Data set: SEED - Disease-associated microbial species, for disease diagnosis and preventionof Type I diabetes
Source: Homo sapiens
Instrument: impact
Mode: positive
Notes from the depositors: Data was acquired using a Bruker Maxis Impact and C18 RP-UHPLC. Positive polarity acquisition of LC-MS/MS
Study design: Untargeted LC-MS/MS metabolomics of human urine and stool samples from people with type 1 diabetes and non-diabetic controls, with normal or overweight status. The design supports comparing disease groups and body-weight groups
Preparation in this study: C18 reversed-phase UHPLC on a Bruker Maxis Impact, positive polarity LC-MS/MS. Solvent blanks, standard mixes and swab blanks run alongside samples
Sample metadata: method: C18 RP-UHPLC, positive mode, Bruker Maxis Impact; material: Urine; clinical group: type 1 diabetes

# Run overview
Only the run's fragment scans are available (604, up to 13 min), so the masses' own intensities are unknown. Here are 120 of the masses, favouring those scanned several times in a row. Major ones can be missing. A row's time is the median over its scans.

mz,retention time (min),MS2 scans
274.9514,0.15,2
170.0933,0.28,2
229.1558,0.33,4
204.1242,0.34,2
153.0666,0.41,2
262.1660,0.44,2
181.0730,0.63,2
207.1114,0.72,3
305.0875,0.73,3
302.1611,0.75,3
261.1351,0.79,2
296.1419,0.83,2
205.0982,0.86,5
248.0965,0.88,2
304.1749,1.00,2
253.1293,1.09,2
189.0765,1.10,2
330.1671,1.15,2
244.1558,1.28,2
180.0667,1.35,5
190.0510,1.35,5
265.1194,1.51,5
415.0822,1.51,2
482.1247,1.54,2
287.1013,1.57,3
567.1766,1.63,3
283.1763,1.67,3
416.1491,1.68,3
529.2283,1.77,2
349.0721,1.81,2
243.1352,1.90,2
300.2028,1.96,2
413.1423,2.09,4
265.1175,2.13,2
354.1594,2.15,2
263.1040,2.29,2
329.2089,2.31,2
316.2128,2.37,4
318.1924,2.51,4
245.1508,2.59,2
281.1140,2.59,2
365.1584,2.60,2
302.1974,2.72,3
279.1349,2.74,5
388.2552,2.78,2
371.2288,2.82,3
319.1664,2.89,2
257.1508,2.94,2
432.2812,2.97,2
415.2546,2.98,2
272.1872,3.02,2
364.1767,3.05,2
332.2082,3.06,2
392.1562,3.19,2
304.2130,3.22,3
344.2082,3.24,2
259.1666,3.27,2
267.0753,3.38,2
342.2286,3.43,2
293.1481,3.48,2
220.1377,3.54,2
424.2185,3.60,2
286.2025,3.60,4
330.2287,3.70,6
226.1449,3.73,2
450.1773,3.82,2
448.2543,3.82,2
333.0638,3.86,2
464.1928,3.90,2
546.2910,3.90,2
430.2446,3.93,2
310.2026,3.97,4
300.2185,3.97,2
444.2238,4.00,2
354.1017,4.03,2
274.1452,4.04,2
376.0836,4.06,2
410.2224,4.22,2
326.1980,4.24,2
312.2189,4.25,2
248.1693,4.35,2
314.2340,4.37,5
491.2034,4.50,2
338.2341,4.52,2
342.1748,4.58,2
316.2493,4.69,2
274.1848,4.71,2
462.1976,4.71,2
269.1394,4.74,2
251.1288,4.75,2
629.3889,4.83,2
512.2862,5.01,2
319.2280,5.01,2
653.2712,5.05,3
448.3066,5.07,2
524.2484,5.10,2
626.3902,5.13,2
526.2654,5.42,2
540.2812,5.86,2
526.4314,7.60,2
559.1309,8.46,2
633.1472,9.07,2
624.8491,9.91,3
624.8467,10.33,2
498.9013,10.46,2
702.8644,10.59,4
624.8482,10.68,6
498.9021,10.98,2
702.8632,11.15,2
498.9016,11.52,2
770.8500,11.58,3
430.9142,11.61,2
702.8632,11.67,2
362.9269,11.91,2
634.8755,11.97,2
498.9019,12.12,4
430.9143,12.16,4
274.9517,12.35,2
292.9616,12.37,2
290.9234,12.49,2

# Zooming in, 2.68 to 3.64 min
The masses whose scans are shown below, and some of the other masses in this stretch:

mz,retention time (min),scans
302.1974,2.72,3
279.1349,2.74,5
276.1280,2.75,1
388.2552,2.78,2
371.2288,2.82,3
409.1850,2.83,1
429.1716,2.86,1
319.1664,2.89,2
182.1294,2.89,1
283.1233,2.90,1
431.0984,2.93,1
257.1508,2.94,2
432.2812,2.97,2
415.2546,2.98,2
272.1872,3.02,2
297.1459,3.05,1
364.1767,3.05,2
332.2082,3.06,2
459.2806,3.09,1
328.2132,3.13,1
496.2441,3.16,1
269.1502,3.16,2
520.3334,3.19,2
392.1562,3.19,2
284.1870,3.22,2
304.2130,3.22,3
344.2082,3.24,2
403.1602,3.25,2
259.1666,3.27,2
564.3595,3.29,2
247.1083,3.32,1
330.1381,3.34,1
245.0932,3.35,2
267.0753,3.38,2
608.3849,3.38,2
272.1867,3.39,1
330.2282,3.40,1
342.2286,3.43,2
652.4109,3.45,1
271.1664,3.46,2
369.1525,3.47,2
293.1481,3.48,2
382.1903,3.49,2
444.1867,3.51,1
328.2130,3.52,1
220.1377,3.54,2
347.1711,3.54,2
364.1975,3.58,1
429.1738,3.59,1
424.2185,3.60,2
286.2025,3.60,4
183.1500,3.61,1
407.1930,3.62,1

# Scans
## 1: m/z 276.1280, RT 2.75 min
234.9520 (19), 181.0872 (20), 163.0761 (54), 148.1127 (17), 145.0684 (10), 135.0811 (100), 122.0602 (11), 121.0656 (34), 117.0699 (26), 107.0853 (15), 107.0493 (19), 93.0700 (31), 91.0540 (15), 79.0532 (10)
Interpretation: Best ion formula, uncertain: C12H22NO4S+.
Assigned peaks: 91.0540: C7H7+; 93.0700: C7H9+; 107.0493: C7H7O+; 107.0853: C8H11+; 117.0699: C9H9+; 121.0656: C8H9O+; 135.0811: C9H11O+; 145.0684: C7H13OS+; 163.0761: C10H11O2+; 181.0872: C10H13O3+

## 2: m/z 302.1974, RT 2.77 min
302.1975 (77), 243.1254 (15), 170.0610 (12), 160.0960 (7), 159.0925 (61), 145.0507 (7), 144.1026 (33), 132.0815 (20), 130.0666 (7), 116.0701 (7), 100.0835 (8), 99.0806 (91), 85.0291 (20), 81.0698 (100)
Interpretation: Ion C15H28NO5+, likely [M+H]+ of C15H27NO5; structure open.
Assigned peaks: 81.0698: C6H9+; 85.0291: C4H5O2+; 99.0806: C6H11O+; 116.0701: C5H10NO2+; 132.0815: C9H10N+; 144.1026: C7H14NO2+; 145.0507: C6H9O4+; 302.1975: precursor

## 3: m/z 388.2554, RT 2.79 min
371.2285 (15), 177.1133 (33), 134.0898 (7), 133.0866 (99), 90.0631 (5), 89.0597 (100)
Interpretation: [M+NH4]+ of C16H34O9, probably Octaethylene glycol, OCCOCCOCCOCCOCCOCCOCCOCCO. Likely class: Organooxygen compounds.
Assigned peaks: 89.0597: C4H9O2+ (piece *CCOCCO); 133.0866: C6H13O3+ (piece *CCOCCOCCO); 177.1133: C8H17O4+ (piece *CCOCCOCCOCCO); 371.2285: C16H35O9+ (loss of NH3)
Possible structures for C16H34O9 [M+NH4]+ (probability): Octaethylene glycol, OCCOCCOCCOCCOCCOCCOCCOCCO: 0.90; something else: 0.10

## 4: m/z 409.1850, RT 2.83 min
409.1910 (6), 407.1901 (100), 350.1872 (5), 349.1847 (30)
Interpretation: Appears at about the same time as scan 3, and together they fit one molecule, C16H34O9, as [M+NH4]+ there and [M+K]+ here. The ion is then C16H34KO9+.

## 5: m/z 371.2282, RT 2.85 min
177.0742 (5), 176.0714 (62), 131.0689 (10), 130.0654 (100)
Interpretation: Elutes with scan 3, and together they fit one molecule, C16H34O9, as [M+NH4]+ there and [M+H]+ here. That would make the ion C16H35O9+.

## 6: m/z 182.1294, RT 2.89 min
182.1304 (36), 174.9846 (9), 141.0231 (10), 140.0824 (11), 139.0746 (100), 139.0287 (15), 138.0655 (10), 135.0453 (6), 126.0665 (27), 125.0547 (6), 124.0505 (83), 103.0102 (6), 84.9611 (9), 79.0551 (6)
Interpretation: Ion C9H16N3O+, likely [M+H]+ of C9H15N3O; structure open. This scan alone may not settle the call.
Assigned peaks: 79.0551: C6H7+; 124.0505: C5H6N3O+ (loss of C4H10); 126.0665: C5H8N3O+ (loss of C4H8); 139.0746: C6H9N3O+•; 140.0824: C6H10N3O+ (loss of C3H6); 182.1304: precursor

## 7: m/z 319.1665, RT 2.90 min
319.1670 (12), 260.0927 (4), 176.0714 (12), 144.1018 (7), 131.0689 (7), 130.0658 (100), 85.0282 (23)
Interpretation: [M+H]+ of C17H22N2O4; best candidate, uncertain: C[N+](C)(C)CC(CC(=O)[O-])OC(=O)Cc1c[nH]c2ccccc12. Likely class: Indoles and derivatives.
Assigned peaks: 85.0282: C4H5O2+; 130.0658: C9H8N+; 144.1018: C7H14NO2+; 176.0714: C10H10NO2+; 260.0927: C14H14NO4+ (loss of C3H9N); 319.1670: precursor
Possible structures for C17H22N2O4 [M+H]+ (probability): C[N+](C)(C)CC(CC(=O)[O-])OC(=O)Cc1c[nH]c2ccccc12: 0.64; something else: 0.36

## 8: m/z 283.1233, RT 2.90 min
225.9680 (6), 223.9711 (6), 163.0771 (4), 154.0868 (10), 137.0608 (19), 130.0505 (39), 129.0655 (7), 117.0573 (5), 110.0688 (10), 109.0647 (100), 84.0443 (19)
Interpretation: By mass alone: 154.0868 C8H12NO2+, 137.0608 C8H9O2+, 84.0443 C4H6NO+. Often a marker: 84.0443 (glutamate or glutamine fragment); isomers are possible.

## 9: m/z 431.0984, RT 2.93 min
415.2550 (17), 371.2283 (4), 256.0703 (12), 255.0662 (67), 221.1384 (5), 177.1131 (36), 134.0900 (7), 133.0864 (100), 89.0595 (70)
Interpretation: Ion C21H19O10+, likely [M+H]+ of C21H18O10; structure open.

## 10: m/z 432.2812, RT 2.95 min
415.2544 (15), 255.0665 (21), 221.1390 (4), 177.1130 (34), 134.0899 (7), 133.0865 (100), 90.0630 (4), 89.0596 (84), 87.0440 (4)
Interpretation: [M+NH4]+ of C18H38O10, probably Nonaethylene glycol, OCCOCCOCCOCCOCCOCCOCCOCCOCCO. Likely class: Organooxygen compounds.
Assigned peaks: 87.0440: C4H7O2+; 89.0596: C4H9O2+ (piece *CCOCCO); 133.0865: C6H13O3+ (piece *CCOCCOCCO); 177.1130: C8H17O4+ (piece *CCOCCOCCOCCO); 221.1390: C10H21O5+ (piece *CCOCCOCCOCCOCCO); 415.2544: C18H39O10+ (loss of NH3)
Possible structures for C18H38O10 [M+NH4]+ (probability): Nonaethylene glycol, OCCOCCOCCOCCOCCOCCOCCOCCOCCO: 0.87; something else: 0.13

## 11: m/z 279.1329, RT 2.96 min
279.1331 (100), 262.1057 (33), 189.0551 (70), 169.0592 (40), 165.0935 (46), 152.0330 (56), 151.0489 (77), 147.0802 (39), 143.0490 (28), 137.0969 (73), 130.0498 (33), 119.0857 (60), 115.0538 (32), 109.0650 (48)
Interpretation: Ion C12H20N2NaO4+, likely [M+Na]+ of C12H20N2O4; structure open. Likely class: Carboxylic acids and derivatives. This scan alone may not settle the call.
Assigned peaks: 109.0650: C7H9O+; 115.0538: C9H7+; 119.0857: C9H11+; 130.0498: C5H8NO3+; 137.0969: C9H13O+; 143.0490: C10H7O+; 147.0802: C10H11O+; 151.0489: C5H8N2NaO2+; 152.0330: C5H7NNaO3+; 169.0592: C5H10N2NaO3+; 262.1057: C12H17NNaO4+ (loss of NH3); 279.1331: precursor
Possible structures for C12H20N2O4 [M+Na]+ (probability): C=CCCCCC(=O)NC(CCC(N)=O)C(=O)O (in silico): 0.10; N(2)-[(2E)-3-methylhex-2-enoyl]-glutamine, CCCC(C)=CC(=O)NC(CCC(N)=O)C(=O)O: 0.09; something else: 0.81

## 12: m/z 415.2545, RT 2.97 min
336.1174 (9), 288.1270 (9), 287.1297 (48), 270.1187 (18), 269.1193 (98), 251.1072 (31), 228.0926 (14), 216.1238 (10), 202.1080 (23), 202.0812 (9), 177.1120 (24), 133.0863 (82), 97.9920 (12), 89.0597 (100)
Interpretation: Appears at about the same time as scan 10, and the two masses fit one molecule, C18H38O10, as [M+NH4]+ there and [M+H]+ here. That would make the ion C18H39O10+.

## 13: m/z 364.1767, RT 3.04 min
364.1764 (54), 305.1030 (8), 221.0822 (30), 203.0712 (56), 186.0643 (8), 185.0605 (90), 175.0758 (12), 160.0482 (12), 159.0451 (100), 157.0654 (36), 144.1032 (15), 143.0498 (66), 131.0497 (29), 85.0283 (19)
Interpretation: Ion C19H26NO6+, likely [M+H]+ of C19H25NO6; structure open.
Assigned peaks: 85.0283: C4H5O2+; 131.0497: C9H7O+; 143.0498: C10H7O+; 144.1032: C7H14NO2+; 157.0654: C11H9O+; 159.0451: C10H7O2+; 175.0758: C11H11O2+; 185.0605: C12H9O2+; 203.0712: C12H11O3+; 221.0822: C12H13O4+; 305.1030: C16H17O6+ (loss of C3H9N); 364.1764: precursor

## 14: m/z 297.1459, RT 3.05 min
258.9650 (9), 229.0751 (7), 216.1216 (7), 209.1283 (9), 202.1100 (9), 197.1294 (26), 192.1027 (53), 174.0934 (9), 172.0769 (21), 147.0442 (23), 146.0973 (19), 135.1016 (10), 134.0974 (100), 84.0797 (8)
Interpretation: Ion C14H21N2O5+, likely [M+H]+ of C14H20N2O5; structure open. Likely class: Carboxylic acids and derivatives. This scan alone may not settle the call.
Assigned peaks: 134.0974: C9H12N+; 146.0973: C10H12N+; 147.0442: C9H7O2+; 172.0769: C11H10NO+; 192.1027: C11H14NO2+; 197.1294: C10H17N2O2+; 209.1283: C11H17N2O2+ (loss of C3H4O3)
Possible structures for C14H20N2O5 [M+H]+ (probability): CC(=O)NC(CCCCn1cccc1C(=O)CO)C(=O)O (in silico): 0.10; CC(=O)NC(CCCCn1c(C=O)ccc1CO)C(=O)O (in silico): 0.03; something else: 0.87

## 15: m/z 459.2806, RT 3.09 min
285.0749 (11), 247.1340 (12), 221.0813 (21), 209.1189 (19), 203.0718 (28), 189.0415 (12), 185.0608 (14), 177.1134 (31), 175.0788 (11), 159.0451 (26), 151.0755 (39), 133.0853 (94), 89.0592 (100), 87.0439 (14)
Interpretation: [M+H]+ of C20H42O11, probably decaethylene glycol, OCCOCCOCCOCCOCCOCCOCCOCCOCCOCCO. This scan alone may not settle the call.
Assigned peaks: 87.0439: C4H7O2+; 89.0592: C4H9O2+ (piece *CCOCCO); 151.0755: C9H11O2+; 159.0451: C10H7O2+; 177.1134: C8H17O4+ (piece *CCOCCOCCOCCO); 185.0608: C12H9O2+; 203.0718: C12H11O3+; 209.1189: C12H17O3+; 221.0813: C12H13O4+; 247.1340: C15H19O3+
Possible structures for C20H42O11 [M+H]+ (probability): decaethylene glycol, OCCOCCOCCOCCOCCOCCOCCOCCOCCOCCO: 0.75; something else: 0.25

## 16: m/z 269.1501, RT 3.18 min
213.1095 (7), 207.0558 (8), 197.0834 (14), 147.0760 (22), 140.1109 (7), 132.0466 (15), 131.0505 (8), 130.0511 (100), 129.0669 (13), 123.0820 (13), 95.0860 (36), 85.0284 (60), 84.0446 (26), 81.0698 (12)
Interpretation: Best ion formula, uncertain: C13H21N2O4+. This scan alone may not settle the call.
Assigned peaks: 81.0698: C6H9+; 84.0446: C4H6NO+; 85.0284: C4H5O2+; 95.0860: C7H11+; 129.0669: C5H9N2O2+; 130.0511: C5H8NO3+; 131.0505: C9H7O+; 147.0760: C5H11N2O3+; 197.0834: C13H11NO+•

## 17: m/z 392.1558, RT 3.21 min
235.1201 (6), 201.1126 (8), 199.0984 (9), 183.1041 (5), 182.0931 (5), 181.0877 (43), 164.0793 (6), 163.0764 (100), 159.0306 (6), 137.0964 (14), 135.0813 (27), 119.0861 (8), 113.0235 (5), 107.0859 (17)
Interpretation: Ion C16H26NO10+, likely [M+NH4]+ of C16H22O10; structure open.
Assigned peaks: 107.0859: C8H11+; 113.0235: C5H5O3+; 119.0861: C9H11+; 135.0813: C9H11O+; 137.0964: C9H13O+; 163.0764: C10H11O2+; 201.1126: C10H17O4+

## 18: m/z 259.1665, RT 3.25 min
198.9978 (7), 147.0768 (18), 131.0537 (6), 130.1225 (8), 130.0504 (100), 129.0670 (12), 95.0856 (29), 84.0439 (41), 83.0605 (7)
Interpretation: Tentatively 4-methylhexanoylglutamine, CCC(C)CCC(=O)NC(CCC(N)=O)C(=O)O or a related isomer (C12H22N2O4, [M+H]+). Likely class: Carboxylic acids and derivatives.
Assigned peaks: 83.0605: C4H7N2+; 84.0439: C4H6NO+; 95.0856: C7H11+; 129.0670: C5H9N2O2+; 130.0504: C5H8NO3+; 130.1225: C7H16NO+; 147.0768: C5H11N2O3+

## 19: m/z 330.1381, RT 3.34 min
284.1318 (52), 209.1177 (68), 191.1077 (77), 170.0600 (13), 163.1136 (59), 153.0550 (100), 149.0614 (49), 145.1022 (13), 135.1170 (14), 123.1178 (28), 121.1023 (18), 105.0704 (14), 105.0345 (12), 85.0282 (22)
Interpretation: Ion C15H24NO5S+, likely [M+H]+ of C15H23NO5S; structure open. Likely class: Carboxylic acids and derivatives.
Assigned peaks: 85.0282: C4H5O2+; 105.0345: C7H5O+; 105.0704: C8H9+; 121.1023: C9H13+; 123.1178: C9H15+; 135.1170: C10H15+; 145.1022: C11H13+; 153.0550: C8H9O3+; 170.0600: C11H8NO+; 191.1077: C12H15O2+; 209.1177: C12H17O3+; 284.1318: C14H22NO3S+ (loss of CH2O2)

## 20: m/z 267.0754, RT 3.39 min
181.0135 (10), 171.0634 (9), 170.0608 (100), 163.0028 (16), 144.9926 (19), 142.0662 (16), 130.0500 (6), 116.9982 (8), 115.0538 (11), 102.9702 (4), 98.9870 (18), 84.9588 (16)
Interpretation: Ion C13H12N2NaO3+, likely [M+Na]+ of C13H12N2O3; structure open. Likely class: Carboxylic acids and derivatives.
Assigned peaks: 115.0538: C9H7+; 130.0500: C5H8NO3+; 142.0662: C10H8N+; 170.0608: C11H8NO+ (loss of C2H4NNaO2)
Possible structures for C13H12N2O3 [M+Na]+ (probability): Indolyl-3-acryloylglycine, O=C(O)CNC(=O)C=Cc1c[nH]c2ccccc12: 0.49; 2-[3-(1H-indol-2-yl)prop-2-enoylamino]acetic acid, O=C(O)CNC(=O)C=Cc1cc2ccccc2[nH]1: 0.18; something else: 0.33

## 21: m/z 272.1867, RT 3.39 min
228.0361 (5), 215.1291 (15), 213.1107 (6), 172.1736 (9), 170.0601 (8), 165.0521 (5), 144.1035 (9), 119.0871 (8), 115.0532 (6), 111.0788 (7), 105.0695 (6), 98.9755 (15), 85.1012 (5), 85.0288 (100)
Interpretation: Ion formula C14H26NO4+; adduct and structure open.
Assigned peaks: 85.0288: C4H5O2+; 85.1012: C6H13+; 105.0695: C8H9+; 215.1291: C11H19O4+ (loss of C3H7N)

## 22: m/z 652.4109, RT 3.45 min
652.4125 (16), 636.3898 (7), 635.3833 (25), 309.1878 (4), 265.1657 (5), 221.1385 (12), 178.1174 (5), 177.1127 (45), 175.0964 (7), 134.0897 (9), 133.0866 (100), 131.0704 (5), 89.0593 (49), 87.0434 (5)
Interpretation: [M+NH4]+ of C28H58O15, probably HO-PEG14-OH, OCCOCCOCCOCCOCCOCCOCCOCCOCCOCCOCCOCCOCCOCCO. Likely class: Organooxygen compounds.
Assigned peaks: 87.0434: C4H7O2+; 89.0593: C4H9O2+ (piece *CCOCCO); 131.0704: C6H11O3+; 133.0866: C6H13O3+ (piece *CCOCCOCCO); 175.0964: C8H15O4+; 177.1127: C8H17O4+ (piece *CCOCCOCCOCCO); 221.1385: C10H21O5+ (piece *CCOCCOCCOCCOCCO); 265.1657: C12H25O6+ (piece *CCOCCOCCOCCOCCOCCO); 652.4125: precursor
Possible structures for C28H58O15 [M+NH4]+ (probability): HO-PEG14-OH, OCCOCCOCCOCCOCCOCCOCCOCCOCCOCCOCCOCCOCCOCCO: 0.86; something else: 0.14

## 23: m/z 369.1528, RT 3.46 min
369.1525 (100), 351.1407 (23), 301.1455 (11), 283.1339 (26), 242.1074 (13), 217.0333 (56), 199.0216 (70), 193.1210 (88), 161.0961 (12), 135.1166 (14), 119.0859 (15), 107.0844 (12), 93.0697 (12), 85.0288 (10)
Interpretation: Best ion formula, uncertain: C16H26NaO8+.
Assigned peaks: 85.0288: C4H5O2+; 93.0697: C7H9+; 119.0859: C9H11+; 135.1166: C10H15+; 161.0961: C11H13O+; 193.1210: C10H18NaO2+; 199.0216: C6H8NaO6+; 217.0333: C6H10NaO7+; 369.1525: precursor

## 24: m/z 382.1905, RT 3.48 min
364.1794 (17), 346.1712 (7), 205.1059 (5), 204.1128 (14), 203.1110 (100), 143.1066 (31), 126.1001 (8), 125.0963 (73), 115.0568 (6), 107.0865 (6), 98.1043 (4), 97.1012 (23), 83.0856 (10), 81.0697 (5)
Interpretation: Best ion formula, uncertain: C16H32NO7S+.
Assigned peaks: 81.0697: C6H9+; 83.0856: C6H11+; 97.1012: C7H13+; 107.0865: C8H11+; 125.0963: C8H13O+; 143.1066: C8H15O2+; 203.1110: C10H19O2S+; 205.1059: C13H17S+; 364.1794: C16H30NO6S+ (loss of H2O)

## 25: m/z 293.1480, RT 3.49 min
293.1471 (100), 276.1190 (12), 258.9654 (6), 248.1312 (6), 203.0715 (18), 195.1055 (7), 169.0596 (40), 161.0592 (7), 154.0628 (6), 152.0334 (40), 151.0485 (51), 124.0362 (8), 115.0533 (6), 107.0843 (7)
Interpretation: Tentatively the lipid FA 8:1 amide of glutamine (C13H22N2O4, [M+Na]+). This scan alone may not settle the call.
Assigned peaks: 151.0485: C5H8N2NaO2+; 169.0596: C5H10N2NaO3+; 293.1471: precursor

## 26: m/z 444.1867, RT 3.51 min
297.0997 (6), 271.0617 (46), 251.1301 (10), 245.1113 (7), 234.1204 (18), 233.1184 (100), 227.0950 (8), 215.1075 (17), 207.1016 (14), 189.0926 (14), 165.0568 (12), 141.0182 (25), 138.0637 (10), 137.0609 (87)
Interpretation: Ion C20H30NO10+, likely [M+NH4]+ of C20H26O10; structure open. Likely class: Organooxygen compounds.
Assigned peaks: 137.0609: C8H9O2+; 141.0182: C6H5O4+; 189.0926: C12H13O2+; 207.1016: C12H15O3+; 215.1075: C14H15O2+; 233.1184: C14H17O3+
Possible structures for C20H26O10 [M+NH4]+ (probability): delta-CEHC glucuronide, Cc1cc(OC2OC(C(=O)O)C(O)C(O)C2O)cc2c1OC(C)(CCC(=O)O)CC2: 0.13; something else: 0.87

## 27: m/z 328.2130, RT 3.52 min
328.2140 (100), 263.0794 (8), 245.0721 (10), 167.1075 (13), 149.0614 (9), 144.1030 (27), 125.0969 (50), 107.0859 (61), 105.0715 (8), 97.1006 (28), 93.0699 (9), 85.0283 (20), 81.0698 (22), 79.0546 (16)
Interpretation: Ion formula C17H30NO5+; adduct and structure open.
Assigned peaks: 79.0546: C6H7+; 81.0698: C6H9+; 85.0283: C4H5O2+; 93.0699: C7H9+; 97.1006: C7H13+; 107.0859: C8H11+; 125.0969: C8H13O+; 144.1030: C7H14NO2+; 167.1075: C10H15O2+; 328.2140: precursor

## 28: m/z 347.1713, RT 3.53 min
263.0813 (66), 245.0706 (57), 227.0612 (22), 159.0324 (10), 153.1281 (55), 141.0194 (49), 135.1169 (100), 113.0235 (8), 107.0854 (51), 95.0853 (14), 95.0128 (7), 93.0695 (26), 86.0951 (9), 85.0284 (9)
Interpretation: Ion C16H27O8+, likely [M+H]+ of C16H26O8; structure open.
Assigned peaks: 85.0284: C4H5O2+; 93.0695: C7H9+; 95.0128: C5H3O2+; 95.0853: C7H11+; 107.0854: C8H11+; 113.0235: C5H5O3+; 135.1169: C10H15+; 141.0194: C6H5O4+; 153.1281: C10H17O+

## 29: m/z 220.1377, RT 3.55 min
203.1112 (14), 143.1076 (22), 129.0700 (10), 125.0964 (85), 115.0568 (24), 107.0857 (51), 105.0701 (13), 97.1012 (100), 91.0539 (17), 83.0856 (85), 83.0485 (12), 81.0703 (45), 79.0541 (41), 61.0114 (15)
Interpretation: Best ion formula, uncertain: C10H22NO2S+. The call may need more than this one scan.
Assigned peaks: 61.0114: C2H5S+; 79.0541: C6H7+; 81.0703: C6H9+; 83.0485: C5H7O+; 83.0856: C6H11+; 91.0539: C7H7+; 97.1012: C7H13+; 105.0701: C8H9+; 107.0857: C8H11+; 125.0964: C8H13O+; 143.1076: C8H15O2+ (loss of C2H7NS); 203.1112: C10H19O2S+ (loss of NH3)

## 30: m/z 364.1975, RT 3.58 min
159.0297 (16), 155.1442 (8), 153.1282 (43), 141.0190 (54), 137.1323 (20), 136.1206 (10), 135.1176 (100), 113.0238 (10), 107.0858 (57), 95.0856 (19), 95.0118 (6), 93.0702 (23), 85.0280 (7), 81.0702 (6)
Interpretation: Comes out with scan 28, and together they fit one molecule, C16H26O8, as [M+H]+ there and [M+NH4]+ here. The ion is then C16H30NO8+.
Assigned peaks: 81.0702: C6H9+; 85.0280: C4H5O2+; 93.0702: C7H9+; 95.0856: C7H11+; 107.0858: C8H11+; 113.0238: C5H5O3+; 135.1176: C10H15+; 137.1323: C10H17+; 141.0190: C6H5O4+; 153.1282: C10H17O+; 155.1442: C10H19O+; 159.0297: C6H7O5+

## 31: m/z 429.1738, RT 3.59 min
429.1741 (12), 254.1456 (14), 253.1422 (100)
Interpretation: Ion C18H30NaO10+, likely [M+Na]+ of C18H30O10; structure open. This scan alone may not settle the call.
Assigned peaks: 253.1422: C12H22NaO4+; 429.1741: precursor

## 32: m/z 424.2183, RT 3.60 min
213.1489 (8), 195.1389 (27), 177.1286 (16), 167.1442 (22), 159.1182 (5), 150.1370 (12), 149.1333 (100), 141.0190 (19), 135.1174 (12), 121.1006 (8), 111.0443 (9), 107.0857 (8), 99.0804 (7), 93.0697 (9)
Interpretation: Comes out with scan 31, and the two masses fit one molecule, C18H30O10, as [M+Na]+ there and [M+NH4]+ here. So this ion is probably C18H34NO10+.
Assigned peaks: 93.0697: C7H9+; 99.0804: C6H11O+; 107.0857: C8H11+; 111.0443: C6H7O2+; 121.1006: C9H13+; 135.1174: C10H15+; 141.0190: C6H5O4+; 149.1333: C11H17+; 159.1182: C12H15+; 167.1442: C11H19O+; 177.1286: C12H17O+; 195.1389: C12H19O2+; 213.1489: C12H21O3+

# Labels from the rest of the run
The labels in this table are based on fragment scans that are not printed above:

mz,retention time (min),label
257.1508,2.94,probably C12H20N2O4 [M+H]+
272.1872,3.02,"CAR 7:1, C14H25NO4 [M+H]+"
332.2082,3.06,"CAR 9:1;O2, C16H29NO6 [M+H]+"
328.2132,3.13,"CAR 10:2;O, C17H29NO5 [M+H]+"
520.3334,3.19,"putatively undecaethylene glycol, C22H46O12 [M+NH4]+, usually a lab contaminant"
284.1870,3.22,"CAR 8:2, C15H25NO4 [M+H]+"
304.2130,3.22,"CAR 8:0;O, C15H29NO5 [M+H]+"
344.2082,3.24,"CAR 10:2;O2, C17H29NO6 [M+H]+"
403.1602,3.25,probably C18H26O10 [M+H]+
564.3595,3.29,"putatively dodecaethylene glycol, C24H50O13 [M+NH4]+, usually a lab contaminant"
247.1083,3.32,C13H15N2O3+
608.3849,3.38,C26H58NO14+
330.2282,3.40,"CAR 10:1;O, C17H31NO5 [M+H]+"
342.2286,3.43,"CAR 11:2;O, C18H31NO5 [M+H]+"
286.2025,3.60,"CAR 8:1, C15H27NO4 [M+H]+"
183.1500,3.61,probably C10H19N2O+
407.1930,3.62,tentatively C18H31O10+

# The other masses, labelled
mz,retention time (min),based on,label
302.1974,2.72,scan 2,probably C15H27NO5 [M+H]+
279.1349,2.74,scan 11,probably C12H20N2O4 [M+Na]+
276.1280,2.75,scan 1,tentatively C12H22NO4S+
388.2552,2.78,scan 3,"likely Octaethylene glycol, C16H34O9 [M+NH4]+, usually a lab contaminant"
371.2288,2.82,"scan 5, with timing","probably [M+H]+ of the molecule that gives 388.2552 (likely Octaethylene glycol), usually a lab contaminant"
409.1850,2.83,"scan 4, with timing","probably [M+K]+ of the molecule that gives 388.2552 (likely Octaethylene glycol), usually a lab contaminant"
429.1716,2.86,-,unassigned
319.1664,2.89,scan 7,"tentatively C[N+](C)(C)CC(CC(=O)[O-])OC(=O)Cc1c[nH]c2ccccc12, C17H22N2O4 [M+H]+"
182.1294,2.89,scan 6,probably C9H15N3O [M+H]+
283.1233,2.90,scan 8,unassigned
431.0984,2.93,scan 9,probably C21H18O10 [M+H]+
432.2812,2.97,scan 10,"likely Nonaethylene glycol, C18H38O10 [M+NH4]+, usually a lab contaminant"
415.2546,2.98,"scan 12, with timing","probably [M+H]+ of the molecule that gives 432.2812 (likely Nonaethylene glycol), usually a lab contaminant"
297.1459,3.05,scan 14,probably C14H20N2O5 [M+H]+
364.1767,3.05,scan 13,probably C19H25NO6 [M+H]+
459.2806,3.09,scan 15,"likely decaethylene glycol, C20H42O11 [M+H]+, usually a lab contaminant"
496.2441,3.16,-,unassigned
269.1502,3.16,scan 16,tentatively C13H21N2O4+
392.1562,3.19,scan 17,probably C16H22O10 [M+NH4]+
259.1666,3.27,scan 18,"tentatively 4-methylhexanoylglutamine or an isomer, C12H22N2O4 [M+H]+"
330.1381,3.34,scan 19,probably C15H23NO5S [M+H]+
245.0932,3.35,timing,probably [M+H]+ of the molecule that gives 267.0753 (C13H12N2O3)
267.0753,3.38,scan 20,probably C13H12N2O3 [M+Na]+
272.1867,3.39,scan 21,C14H26NO4+
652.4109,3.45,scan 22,"likely HO-PEG14-OH, C28H58O15 [M+NH4]+, usually a lab contaminant"
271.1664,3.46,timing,probably [M+H]+ of the molecule that gives 293.1481 (tentatively FA 8:1 amide of glutamine)
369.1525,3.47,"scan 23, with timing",probably [M+Na]+ of the molecule that gives 347.1711 (C16H26O8)
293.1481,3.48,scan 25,"tentatively FA 8:1 amide of glutamine, C13H22N2O4 [M+Na]+"
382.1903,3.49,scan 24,tentatively C16H32NO7S+
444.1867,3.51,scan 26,probably C20H26O10 [M+NH4]+
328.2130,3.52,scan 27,C17H30NO5+
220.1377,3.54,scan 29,tentatively C10H22NO2S+
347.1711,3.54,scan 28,probably C16H26O8 [M+H]+
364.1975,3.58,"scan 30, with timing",probably [M+NH4]+ of the molecule that gives 347.1711 (C16H26O8)
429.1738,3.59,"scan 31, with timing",probably [M+Na]+ of the molecule that gives 424.2185 (C18H30O10)
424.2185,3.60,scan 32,probably C18H30O10 [M+NH4]+

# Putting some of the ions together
- At 2.78 min, 3 masses probably come from one molecule, likely Octaethylene glycol (C16H34O9), usually a lab contaminant: 388.2552 [M+NH4]+, 371.2288 [M+H]+ and 409.1850 [M+K]+.
- At 2.97 min, 2 masses probably come from one molecule, likely Nonaethylene glycol (C18H38O10), usually a lab contaminant: 432.2812 [M+NH4]+ and 415.2546 [M+H]+.
- At 3.38 min, 2 masses probably come from one molecule, C13H12N2O3: 267.0753 [M+Na]+ and 245.0932 [M+H]+.
- At 3.48 min, 2 masses probably come from one molecule, tentatively FA 8:1 amide of glutamine (C13H22N2O4): 293.1481 [M+Na]+ and 271.1664 [M+H]+.
- At 3.54 min, 3 masses probably come from one molecule, C16H26O8: 347.1711 [M+H]+, 369.1525 [M+Na]+ and 364.1975 [M+NH4]+.
- At 3.60 min, 2 masses probably come from one molecule, C18H30O10: 424.2185 [M+NH4]+ and 429.1738 [M+Na]+.